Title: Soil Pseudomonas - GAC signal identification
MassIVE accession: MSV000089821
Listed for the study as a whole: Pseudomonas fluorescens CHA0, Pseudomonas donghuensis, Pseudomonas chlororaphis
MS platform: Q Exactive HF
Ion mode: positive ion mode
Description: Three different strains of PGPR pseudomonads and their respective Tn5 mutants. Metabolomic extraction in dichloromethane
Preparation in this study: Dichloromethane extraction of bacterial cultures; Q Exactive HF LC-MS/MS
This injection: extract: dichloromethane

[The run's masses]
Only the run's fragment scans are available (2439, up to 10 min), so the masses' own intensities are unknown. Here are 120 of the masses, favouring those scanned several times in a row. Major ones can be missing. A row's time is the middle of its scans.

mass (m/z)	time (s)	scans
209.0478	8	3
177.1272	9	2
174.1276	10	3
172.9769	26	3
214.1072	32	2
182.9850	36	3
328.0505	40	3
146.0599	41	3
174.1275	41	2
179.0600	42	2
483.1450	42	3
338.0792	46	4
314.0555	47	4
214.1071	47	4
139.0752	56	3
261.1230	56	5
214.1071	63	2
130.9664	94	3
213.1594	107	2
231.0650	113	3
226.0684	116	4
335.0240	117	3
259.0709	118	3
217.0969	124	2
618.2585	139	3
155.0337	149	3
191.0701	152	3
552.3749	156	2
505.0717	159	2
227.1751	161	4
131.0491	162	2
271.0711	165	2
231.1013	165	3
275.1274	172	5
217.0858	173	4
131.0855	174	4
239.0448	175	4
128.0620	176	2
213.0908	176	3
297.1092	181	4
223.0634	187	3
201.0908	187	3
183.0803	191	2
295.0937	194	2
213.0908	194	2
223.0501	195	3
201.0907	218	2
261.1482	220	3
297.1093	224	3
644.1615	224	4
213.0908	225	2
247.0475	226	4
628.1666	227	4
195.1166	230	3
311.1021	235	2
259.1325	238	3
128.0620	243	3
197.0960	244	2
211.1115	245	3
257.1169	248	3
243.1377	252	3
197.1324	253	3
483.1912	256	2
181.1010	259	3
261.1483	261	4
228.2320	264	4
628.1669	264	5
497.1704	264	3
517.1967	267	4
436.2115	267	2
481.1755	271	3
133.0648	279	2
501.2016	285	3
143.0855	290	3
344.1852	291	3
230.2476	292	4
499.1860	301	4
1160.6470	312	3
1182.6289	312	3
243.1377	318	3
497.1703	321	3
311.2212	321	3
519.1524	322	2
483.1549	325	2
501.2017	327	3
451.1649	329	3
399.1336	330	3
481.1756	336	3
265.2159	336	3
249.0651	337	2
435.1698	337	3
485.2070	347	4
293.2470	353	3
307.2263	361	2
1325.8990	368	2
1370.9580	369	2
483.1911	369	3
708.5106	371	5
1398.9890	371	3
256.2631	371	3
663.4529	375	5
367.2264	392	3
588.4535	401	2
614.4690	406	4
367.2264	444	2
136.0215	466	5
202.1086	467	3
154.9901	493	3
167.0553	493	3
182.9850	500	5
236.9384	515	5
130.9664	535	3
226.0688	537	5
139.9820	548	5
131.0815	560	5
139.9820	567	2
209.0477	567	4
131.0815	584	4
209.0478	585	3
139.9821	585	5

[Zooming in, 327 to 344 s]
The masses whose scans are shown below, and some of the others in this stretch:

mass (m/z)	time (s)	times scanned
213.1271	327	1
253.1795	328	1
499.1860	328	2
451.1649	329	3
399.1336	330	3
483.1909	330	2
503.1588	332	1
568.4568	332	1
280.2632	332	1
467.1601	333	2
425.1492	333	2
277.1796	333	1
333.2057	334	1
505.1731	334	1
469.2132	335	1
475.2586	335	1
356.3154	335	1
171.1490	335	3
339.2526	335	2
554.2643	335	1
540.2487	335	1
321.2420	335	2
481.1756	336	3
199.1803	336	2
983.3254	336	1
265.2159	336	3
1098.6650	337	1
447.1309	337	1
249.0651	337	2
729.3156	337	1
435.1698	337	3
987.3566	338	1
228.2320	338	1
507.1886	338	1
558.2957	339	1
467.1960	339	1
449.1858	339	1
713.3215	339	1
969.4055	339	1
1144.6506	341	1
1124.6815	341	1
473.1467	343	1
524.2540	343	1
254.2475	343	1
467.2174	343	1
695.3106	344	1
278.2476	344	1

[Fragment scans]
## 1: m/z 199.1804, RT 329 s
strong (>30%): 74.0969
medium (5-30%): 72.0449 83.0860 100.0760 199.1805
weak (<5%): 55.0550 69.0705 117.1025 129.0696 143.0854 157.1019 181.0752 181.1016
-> Likely formula C11H22N2O ([M+H]+, ion C11H23N2O+). Likely class: Organic carbonic acids and derivatives.
Peak formulas, by exact mass:
- m/z 72.0449 C3H6NO+
- m/z 74.0969 C4H12N+
- m/z 83.0860 C6H11+
- m/z 100.0760 C5H10NO+
- m/z 199.1805 C11H23N2O+ (precursor)
Structure candidates for C11H22N2O [M+H]+, most likely first:
- 20% 3-cyclohexyl-1,1-diethylurea, CCN(CC)C(=O)NC1CCCCC1
- 80% other

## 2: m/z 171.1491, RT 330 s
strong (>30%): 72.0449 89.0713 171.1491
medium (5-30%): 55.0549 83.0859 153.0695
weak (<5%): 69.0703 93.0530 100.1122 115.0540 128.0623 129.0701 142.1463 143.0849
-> Likely formula C9H18N2O ([M+H]+, ion C9H19N2O+).
Peak formulas, by exact mass:
- m/z 55.0549 C4H7+
- m/z 72.0449 C3H6NO+
- m/z 83.0859 C6H11+
- m/z 89.0713 C3H9N2O+
- m/z 171.1491 C9H19N2O+ (precursor)
Structure candidates for C9H18N2O [M+H]+, most likely first:
- 28% 3-Cyclohexyl-1,1-dimethylurea, CN(C)C(=O)NC1CCCCC1
- 72% other

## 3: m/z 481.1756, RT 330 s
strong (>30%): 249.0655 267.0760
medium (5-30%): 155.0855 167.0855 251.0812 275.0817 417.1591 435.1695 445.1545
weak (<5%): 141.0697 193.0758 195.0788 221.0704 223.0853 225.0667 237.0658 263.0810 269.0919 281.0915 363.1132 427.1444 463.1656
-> Likely formula C29H24N2O5 ([M+H]+, ion C29H25N2O5+). Likely class: Diazanaphthalenes.
Peak formulas, by exact mass:
- m/z 155.0855 C12H11+
- m/z 167.0855 C13H11+
- m/z 249.0655 C15H9N2O2+
- m/z 251.0812 C15H11N2O2+
- m/z 263.0810 C16H11N2O2+
- m/z 267.0760 C15H11N2O3+
- m/z 275.0817 C17H11N2O2+
- m/z 417.1591 C28H21N2O2+
- m/z 427.1444 C29H19N2O2+
- m/z 435.1695 C28H23N2O3+
- m/z 445.1545 C29H21N2O3+

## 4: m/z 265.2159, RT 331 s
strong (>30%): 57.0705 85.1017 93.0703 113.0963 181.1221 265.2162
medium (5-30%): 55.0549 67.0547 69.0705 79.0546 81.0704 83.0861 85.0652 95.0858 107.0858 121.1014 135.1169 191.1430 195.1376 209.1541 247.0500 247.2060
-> Composition C17H29O2+; not identified further. A better scan would help confirm this.
Peak formulas, by exact mass:
- m/z 55.0549 C4H7+
- m/z 57.0705 C4H9+
- m/z 67.0547 C5H7+
- m/z 69.0705 C5H9+
- m/z 79.0546 C6H7+
- m/z 81.0704 C6H9+
- m/z 83.0861 C6H11+
- m/z 85.0652 C5H9O+
- m/z 85.1017 C6H13+
- m/z 93.0703 C7H9+
- m/z 95.0858 C7H11+
- m/z 107.0858 C8H11+
- m/z 113.0963 C7H13O+
- m/z 121.1014 C9H13+
- m/z 135.1169 C10H15+
- m/z 181.1221 C11H17O2+
- m/z 191.1430 C13H19O+
- m/z 195.1376 C12H19O2+
- m/z 209.1541 C13H21O2+
- m/z 247.2060 C17H27O+
- m/z 265.2162 C17H29O2+ (precursor)

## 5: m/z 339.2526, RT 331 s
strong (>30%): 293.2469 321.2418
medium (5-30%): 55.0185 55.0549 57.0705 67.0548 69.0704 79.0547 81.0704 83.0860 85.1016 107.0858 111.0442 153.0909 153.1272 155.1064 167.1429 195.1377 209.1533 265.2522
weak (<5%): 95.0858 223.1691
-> Likely formula C20H34O4 ([M+H]+, ion C20H35O4+).
Peak formulas, by exact mass:
- m/z 55.0185 C3H3O+
- m/z 55.0549 C4H7+
- m/z 57.0705 C4H9+
- m/z 67.0548 C5H7+
- m/z 69.0704 C5H9+
- m/z 79.0547 C6H7+
- m/z 81.0704 C6H9+
- m/z 83.0860 C6H11+
- m/z 85.1016 C6H13+
- m/z 95.0858 C7H11+
- m/z 107.0858 C8H11+
- m/z 111.0442 C6H7O2+
- m/z 153.0909 C9H13O2+
- m/z 153.1272 C10H17O+
- m/z 155.1064 C9H15O2+
- m/z 167.1429 C11H19O+
- m/z 195.1377 C12H19O2+
- m/z 209.1533 C13H21O2+
- m/z 223.1691 C14H23O2+
- m/z 265.2522 C18H33O+
- m/z 293.2469 C19H33O2+
- m/z 321.2418 C20H33O3+

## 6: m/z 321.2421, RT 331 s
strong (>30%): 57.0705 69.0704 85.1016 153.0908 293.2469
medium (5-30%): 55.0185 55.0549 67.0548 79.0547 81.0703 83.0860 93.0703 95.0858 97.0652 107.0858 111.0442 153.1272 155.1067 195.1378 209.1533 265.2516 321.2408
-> Appears at about the same time as scan 5, and the two masses fit one molecule, C20H34O4, as [M+H]+ there and [M+H-H2O]+ here. The ion is then C20H33O3+.
Peak formulas, by exact mass:
- m/z 55.0185 C3H3O+
- m/z 55.0549 C4H7+
- m/z 57.0705 C4H9+
- m/z 67.0548 C5H7+
- m/z 69.0704 C5H9+
- m/z 79.0547 C6H7+
- m/z 81.0703 C6H9+
- m/z 83.0860 C6H11+
- m/z 85.1016 C6H13+
- m/z 93.0703 C7H9+
- m/z 95.0858 C7H11+
- m/z 97.0652 C6H9O+
- m/z 107.0858 C8H11+
- m/z 111.0442 C6H7O2+
- m/z 153.0908 C9H13O2+
- m/z 153.1272 C10H17O+
- m/z 155.1067 C9H15O2+
- m/z 195.1378 C12H19O2+
- m/z 209.1533 C13H21O2+
- m/z 293.2469 C19H33O2+
- m/z 321.2408 C20H33O3+ (precursor)

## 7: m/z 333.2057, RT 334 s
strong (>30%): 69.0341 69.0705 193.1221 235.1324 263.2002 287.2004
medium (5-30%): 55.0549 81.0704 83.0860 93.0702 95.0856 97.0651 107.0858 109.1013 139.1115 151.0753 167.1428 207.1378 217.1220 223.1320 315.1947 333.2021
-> Composition C20H29O4+; not identified further.
Peak formulas, by exact mass:
- m/z 55.0549 C4H7+
- m/z 69.0341 C4H5O+
- m/z 69.0705 C5H9+
- m/z 81.0704 C6H9+
- m/z 83.0860 C6H11+
- m/z 93.0702 C7H9+
- m/z 95.0856 C7H11+
- m/z 97.0651 C6H9O+
- m/z 107.0858 C8H11+
- m/z 109.1013 C8H13+
- m/z 139.1115 C9H15O+
- m/z 151.0753 C9H11O2+
- m/z 167.1428 C11H19O+
- m/z 193.1221 C12H17O2+
- m/z 207.1378 C13H19O2+
- m/z 217.1220 C14H17O2+
- m/z 235.1324 C14H19O3+
- m/z 263.2002 C17H27O2+
- m/z 287.2004 C19H27O2+

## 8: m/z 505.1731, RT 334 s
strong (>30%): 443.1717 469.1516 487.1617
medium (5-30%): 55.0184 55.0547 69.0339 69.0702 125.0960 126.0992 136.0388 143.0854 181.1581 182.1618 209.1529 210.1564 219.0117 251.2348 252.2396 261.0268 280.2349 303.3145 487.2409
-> Small ions: 143.0854 C11H11+, 125.0960 C8H13O+, 69.0702 C5H9+, 69.0339 C4H5O+, 55.0547 C4H7+.

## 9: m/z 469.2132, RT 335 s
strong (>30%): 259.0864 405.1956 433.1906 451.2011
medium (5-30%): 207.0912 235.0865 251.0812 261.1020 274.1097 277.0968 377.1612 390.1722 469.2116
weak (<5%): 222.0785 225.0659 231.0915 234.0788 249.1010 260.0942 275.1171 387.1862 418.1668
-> Composition C29H29N2O4+; not identified further.
Peak formulas, by exact mass:
- m/z 207.0912 C14H11N2+
- m/z 235.0865 C15H11N2O+
- m/z 251.0812 C15H11N2O2+
- m/z 259.0864 C17H11N2O+
- m/z 261.1020 C17H13N2O+
- m/z 274.1097 C18H14N2O+•
- m/z 277.0968 C17H13N2O2+
- m/z 405.1956 C28H25N2O+
- m/z 433.1906 C29H25N2O2+
- m/z 451.2011 C29H27N2O3+
- m/z 469.2116 C29H29N2O4+ (precursor)

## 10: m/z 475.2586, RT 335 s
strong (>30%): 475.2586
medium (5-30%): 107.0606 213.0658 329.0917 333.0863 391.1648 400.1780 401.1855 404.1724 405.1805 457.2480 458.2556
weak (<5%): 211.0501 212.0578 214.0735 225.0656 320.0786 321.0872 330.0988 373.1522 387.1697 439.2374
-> Best formula C29H34N2O4 as [M+H]+; not identified further.
Peak formulas, by exact mass:
- m/z 107.0606 C6H7N2+
- m/z 211.0501 C12H7N2O2+
- m/z 212.0578 C12H8N2O2+•
- m/z 213.0658 C12H9N2O2+
- m/z 214.0735 C12H10N2O2+•
- m/z 225.0656 C13H9N2O2+
- m/z 320.0786 C18H12N2O4+•
- m/z 321.0872 C18H13N2O4+
- m/z 387.1697 C24H23N2O3+
- m/z 391.1648 C23H23N2O4+
- m/z 400.1780 C25H24N2O3+•
- m/z 401.1855 C25H25N2O3+
- m/z 404.1724 C24H24N2O4+•
- m/z 405.1805 C24H25N2O4+
- m/z 439.2374 C29H31N2O2+
- m/z 457.2480 C29H33N2O3+
- m/z 458.2556 C29H34N2O3+•
- m/z 475.2586 C29H35N2O4+ (precursor)

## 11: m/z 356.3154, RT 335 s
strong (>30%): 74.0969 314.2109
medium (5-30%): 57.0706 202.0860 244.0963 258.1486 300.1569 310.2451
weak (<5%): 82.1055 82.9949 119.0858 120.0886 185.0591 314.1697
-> Best ion formula, uncertain: C21H42NO3+.
Peak formulas, by exact mass:
- m/z 57.0706 C4H9+
- m/z 74.0969 C4H12N+
- m/z 119.0858 C9H11+

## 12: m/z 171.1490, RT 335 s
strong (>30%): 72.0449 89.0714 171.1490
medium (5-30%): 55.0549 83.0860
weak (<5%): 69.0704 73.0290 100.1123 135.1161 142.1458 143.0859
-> Likely formula C9H18N2O ([M+H]+, ion C9H19N2O+).
Peak formulas, by exact mass:
- m/z 55.0549 C4H7+
- m/z 69.0704 C5H9+
- m/z 72.0449 C3H6NO+
- m/z 83.0860 C6H11+
- m/z 89.0714 C3H9N2O+
- m/z 171.1490 C9H19N2O+ (precursor)
Structure candidates for C9H18N2O [M+H]+, most likely first:
- 28% 3-Cyclohexyl-1,1-dimethylurea, CN(C)C(=O)NC1CCCCC1
- 72% other

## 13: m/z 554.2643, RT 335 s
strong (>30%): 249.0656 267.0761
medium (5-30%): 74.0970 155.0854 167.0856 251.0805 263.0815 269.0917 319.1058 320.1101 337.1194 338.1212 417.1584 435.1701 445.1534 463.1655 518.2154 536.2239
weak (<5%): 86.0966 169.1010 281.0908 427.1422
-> Small ions: 155.0854 C12H11+, 74.0970 C4H12N+.

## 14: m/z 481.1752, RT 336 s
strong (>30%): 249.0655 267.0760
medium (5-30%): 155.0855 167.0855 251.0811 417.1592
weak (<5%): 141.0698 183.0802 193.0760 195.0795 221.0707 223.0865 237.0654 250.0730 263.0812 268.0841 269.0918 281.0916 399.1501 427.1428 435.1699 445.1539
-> Likely formula C29H24N2O5 ([M+H]+, ion C29H25N2O5+). Likely class: Diazanaphthalenes.
Peak formulas, by exact mass:
- m/z 155.0855 C12H11+
- m/z 167.0855 C13H11+
- m/z 193.0760 C13H9N2+
- m/z 249.0655 C15H9N2O2+
- m/z 251.0811 C15H11N2O2+
- m/z 263.0812 C16H11N2O2+
- m/z 267.0760 C15H11N2O3+
- m/z 417.1592 C28H21N2O2+
- m/z 435.1699 C28H23N2O3+
- m/z 445.1539 C29H21N2O3+

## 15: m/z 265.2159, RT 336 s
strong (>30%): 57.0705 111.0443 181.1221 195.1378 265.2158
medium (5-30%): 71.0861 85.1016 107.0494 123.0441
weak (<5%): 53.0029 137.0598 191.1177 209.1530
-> Tentatively Resorstatin, CCCCCCc1c(O)cc(CCCCC)cc1O (C17H28O2, [M+H]+). Likely class: Phenols.
Peak formulas, by exact mass:
- m/z 57.0705 C4H9+
- m/z 71.0861 C5H11+
- m/z 85.1016 C6H13+
- m/z 107.0494 C7H7O+
- m/z 111.0443 C6H7O2+
- m/z 123.0441 C7H7O2+
- m/z 181.1221 C11H17O2+
- m/z 195.1378 C12H19O2+
- m/z 265.2158 C17H29O2+ (precursor)
Structure candidates for C17H28O2 [M+H]+, most likely first:
- 57% Resorstatin, CCCCCCc1c(O)cc(CCCCC)cc1O
- 3% 4-hexyl-5-pentylbenzene-1,2-diol, CCCCCCc1cc(O)c(O)cc1CCCCC
- 40% other

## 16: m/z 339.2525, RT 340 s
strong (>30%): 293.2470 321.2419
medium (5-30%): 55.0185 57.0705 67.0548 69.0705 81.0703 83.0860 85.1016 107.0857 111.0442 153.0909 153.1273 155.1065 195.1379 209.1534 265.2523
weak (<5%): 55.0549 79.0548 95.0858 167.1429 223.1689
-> Likely formula C20H34O4 ([M+H]+, ion C20H35O4+).
Peak formulas, by exact mass:
- m/z 55.0185 C3H3O+
- m/z 55.0549 C4H7+
- m/z 57.0705 C4H9+
- m/z 67.0548 C5H7+
- m/z 69.0705 C5H9+
- m/z 79.0548 C6H7+
- m/z 81.0703 C6H9+
- m/z 83.0860 C6H11+
- m/z 85.1016 C6H13+
- m/z 107.0857 C8H11+
- m/z 111.0442 C6H7O2+
- m/z 153.0909 C9H13O2+
- m/z 153.1273 C10H17O+
- m/z 155.1065 C9H15O2+
- m/z 167.1429 C11H19O+
- m/z 195.1379 C12H19O2+
- m/z 209.1534 C13H21O2+
- m/z 223.1689 C14H23O2+
- m/z 265.2523 C18H33O+
- m/z 293.2470 C19H33O2+
- m/z 321.2419 C20H33O3+

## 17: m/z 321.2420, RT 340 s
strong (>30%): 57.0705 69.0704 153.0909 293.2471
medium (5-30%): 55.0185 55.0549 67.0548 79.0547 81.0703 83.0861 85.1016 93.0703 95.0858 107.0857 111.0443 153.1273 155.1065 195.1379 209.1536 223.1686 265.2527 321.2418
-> Comes out with scan 5, and the two masses fit one molecule, C20H34O4, as [M+H]+ there and [M+H-H2O]+ here. So this ion is probably C20H33O3+.
Peak formulas, by exact mass:
- m/z 55.0185 C3H3O+
- m/z 55.0549 C4H7+
- m/z 57.0705 C4H9+
- m/z 67.0548 C5H7+
- m/z 69.0704 C5H9+
- m/z 79.0547 C6H7+
- m/z 81.0703 C6H9+
- m/z 83.0861 C6H11+
- m/z 85.1016 C6H13+
- m/z 93.0703 C7H9+
- m/z 95.0858 C7H11+
- m/z 107.0857 C8H11+
- m/z 111.0443 C6H7O2+
- m/z 153.0909 C9H13O2+
- m/z 153.1273 C10H17O+
- m/z 155.1065 C9H15O2+
- m/z 195.1379 C12H19O2+
- m/z 209.1536 C13H21O2+
- m/z 223.1686 C14H23O2+
- m/z 265.2527 C18H33O+
- m/z 293.2471 C19H33O2+
- m/z 321.2418 C20H33O3+ (precursor)

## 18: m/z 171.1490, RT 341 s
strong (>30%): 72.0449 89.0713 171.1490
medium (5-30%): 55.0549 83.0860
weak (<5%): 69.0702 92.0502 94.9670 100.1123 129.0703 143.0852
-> Likely formula C9H18N2O ([M+H]+, ion C9H19N2O+).
Peak formulas, by exact mass:
- m/z 55.0549 C4H7+
- m/z 72.0449 C3H6NO+
- m/z 83.0860 C6H11+
- m/z 89.0713 C3H9N2O+
- m/z 171.1490 C9H19N2O+ (precursor)
Structure candidates for C9H18N2O [M+H]+, most likely first:
- 28% 3-Cyclohexyl-1,1-dimethylurea, CN(C)C(=O)NC1CCCCC1
- 72% other

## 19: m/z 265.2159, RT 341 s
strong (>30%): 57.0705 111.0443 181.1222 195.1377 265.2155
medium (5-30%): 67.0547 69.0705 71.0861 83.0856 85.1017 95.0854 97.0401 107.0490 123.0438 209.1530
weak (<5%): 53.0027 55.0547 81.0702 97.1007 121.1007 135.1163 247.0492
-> Tentatively Resorstatin, CCCCCCc1c(O)cc(CCCCC)cc1O (C17H28O2, [M+H]+). Likely class: Phenols.
Peak formulas, by exact mass:
- m/z 53.0027 C3HO+
- m/z 55.0547 C4H7+
- m/z 57.0705 C4H9+
- m/z 67.0547 C5H7+
- m/z 69.0705 C5H9+
- m/z 71.0861 C5H11+
- m/z 81.0702 C6H9+
- m/z 83.0856 C6H11+
- m/z 85.1017 C6H13+
- m/z 95.0854 C7H11+
- m/z 97.1007 C7H13+
- m/z 107.0490 C7H7O+
- m/z 111.0443 C6H7O2+
- m/z 121.1007 C9H13+
- m/z 123.0438 C7H7O2+
- m/z 181.1222 C11H17O2+
- m/z 195.1377 C12H19O2+
- m/z 209.1530 C13H21O2+
- m/z 265.2155 C17H29O2+ (precursor)
Structure candidates for C17H28O2 [M+H]+, most likely first:
- 54% Resorstatin, CCCCCCc1c(O)cc(CCCCC)cc1O
- 3% 4-hexyl-5-pentylbenzene-1,2-diol, CCCCCCc1cc(O)c(O)cc1CCCCC
- 43% other

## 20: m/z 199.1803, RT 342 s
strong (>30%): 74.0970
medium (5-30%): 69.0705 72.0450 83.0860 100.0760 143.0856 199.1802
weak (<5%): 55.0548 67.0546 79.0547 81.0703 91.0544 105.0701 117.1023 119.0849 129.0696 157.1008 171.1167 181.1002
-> Likely formula C11H22N2O ([M+H]+, ion C11H23N2O+). Likely class: Organic carbonic acids and derivatives.
Peak formulas, by exact mass:
- m/z 69.0705 C5H9+
- m/z 72.0450 C3H6NO+
- m/z 74.0970 C4H12N+
- m/z 83.0860 C6H11+
- m/z 100.0760 C5H10NO+
- m/z 199.1802 C11H23N2O+ (precursor)
Structure candidates for C11H22N2O [M+H]+, most likely first:
- 20% 3-cyclohexyl-1,1-diethylurea, CCN(CC)C(=O)NC1CCCCC1
- 80% other

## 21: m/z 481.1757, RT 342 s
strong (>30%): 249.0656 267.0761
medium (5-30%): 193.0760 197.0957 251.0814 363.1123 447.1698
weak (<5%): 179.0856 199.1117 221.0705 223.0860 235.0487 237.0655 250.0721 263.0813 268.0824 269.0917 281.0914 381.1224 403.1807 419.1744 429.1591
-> Likely formula C29H24N2O5 ([M+H]+, ion C29H25N2O5+). Likely class: Diazanaphthalenes.
Peak formulas, by exact mass:
- m/z 193.0760 C13H9N2+
- m/z 197.0957 C14H13O+
- m/z 249.0656 C15H9N2O2+
- m/z 251.0814 C15H11N2O2+
- m/z 267.0761 C15H11N2O3+
- m/z 269.0917 C15H13N2O3+
- m/z 363.1123 C24H15N2O2+

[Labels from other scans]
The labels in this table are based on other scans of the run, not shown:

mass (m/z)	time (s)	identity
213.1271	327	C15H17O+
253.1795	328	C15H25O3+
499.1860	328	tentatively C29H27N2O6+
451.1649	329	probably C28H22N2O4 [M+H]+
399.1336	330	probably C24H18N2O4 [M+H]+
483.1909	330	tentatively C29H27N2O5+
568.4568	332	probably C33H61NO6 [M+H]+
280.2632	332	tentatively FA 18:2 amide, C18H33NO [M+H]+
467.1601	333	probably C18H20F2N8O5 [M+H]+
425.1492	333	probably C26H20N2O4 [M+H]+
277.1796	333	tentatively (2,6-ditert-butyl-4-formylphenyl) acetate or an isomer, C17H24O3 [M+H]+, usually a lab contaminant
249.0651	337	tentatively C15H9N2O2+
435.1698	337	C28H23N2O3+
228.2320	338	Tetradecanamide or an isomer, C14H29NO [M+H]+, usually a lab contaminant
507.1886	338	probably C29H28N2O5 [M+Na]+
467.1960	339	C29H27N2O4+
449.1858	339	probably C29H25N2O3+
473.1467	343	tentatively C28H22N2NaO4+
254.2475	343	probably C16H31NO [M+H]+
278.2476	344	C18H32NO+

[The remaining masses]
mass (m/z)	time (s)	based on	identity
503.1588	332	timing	probably [M+Na]+ of the molecule that gives 481.1756 (C29H24N2O5)
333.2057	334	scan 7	C20H29O4+
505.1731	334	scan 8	unknown
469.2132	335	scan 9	C29H29N2O4+
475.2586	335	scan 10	probably C29H34N2O4 [M+H]+
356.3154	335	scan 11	tentatively C21H42NO3+
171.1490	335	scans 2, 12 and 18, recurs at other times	probably C9H18N2O [M+H]+ (perhaps background, or a peak's tail)
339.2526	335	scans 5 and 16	probably C20H34O4 [M+H]+
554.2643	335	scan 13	unknown
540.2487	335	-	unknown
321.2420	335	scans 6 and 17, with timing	probably [M+H-H2O]+ of the molecule that gives 339.2526 (C20H34O4)
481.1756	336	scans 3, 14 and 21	probably C29H24N2O5 [M+H]+
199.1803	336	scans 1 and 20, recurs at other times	probably C11H22N2O [M+H]+ (perhaps background, or a peak's tail)
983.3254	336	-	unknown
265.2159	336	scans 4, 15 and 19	tentatively Resorstatin, C17H28O2 [M+H]+
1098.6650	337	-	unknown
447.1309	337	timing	probably [M+Na]+ of the molecule that gives 425.1492 (C26H20N2O4)
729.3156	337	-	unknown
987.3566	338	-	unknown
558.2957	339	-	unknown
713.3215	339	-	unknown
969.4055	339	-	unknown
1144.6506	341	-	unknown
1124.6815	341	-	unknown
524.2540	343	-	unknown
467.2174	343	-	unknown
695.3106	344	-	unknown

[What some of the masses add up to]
- At 333 s, 2 masses probably come from one molecule, C26H20N2O4: 425.1492 [M+H]+ and 447.1309 [M+Na]+.
- At 335 s, 2 masses probably come from one molecule, C20H34O4: 339.2526 [M+H]+ and 321.2420 [M+H-H2O]+.
- At 336 s, 2 masses probably come from one molecule, C29H24N2O5: 481.1756 [M+H]+ and 503.1588 [M+Na]+.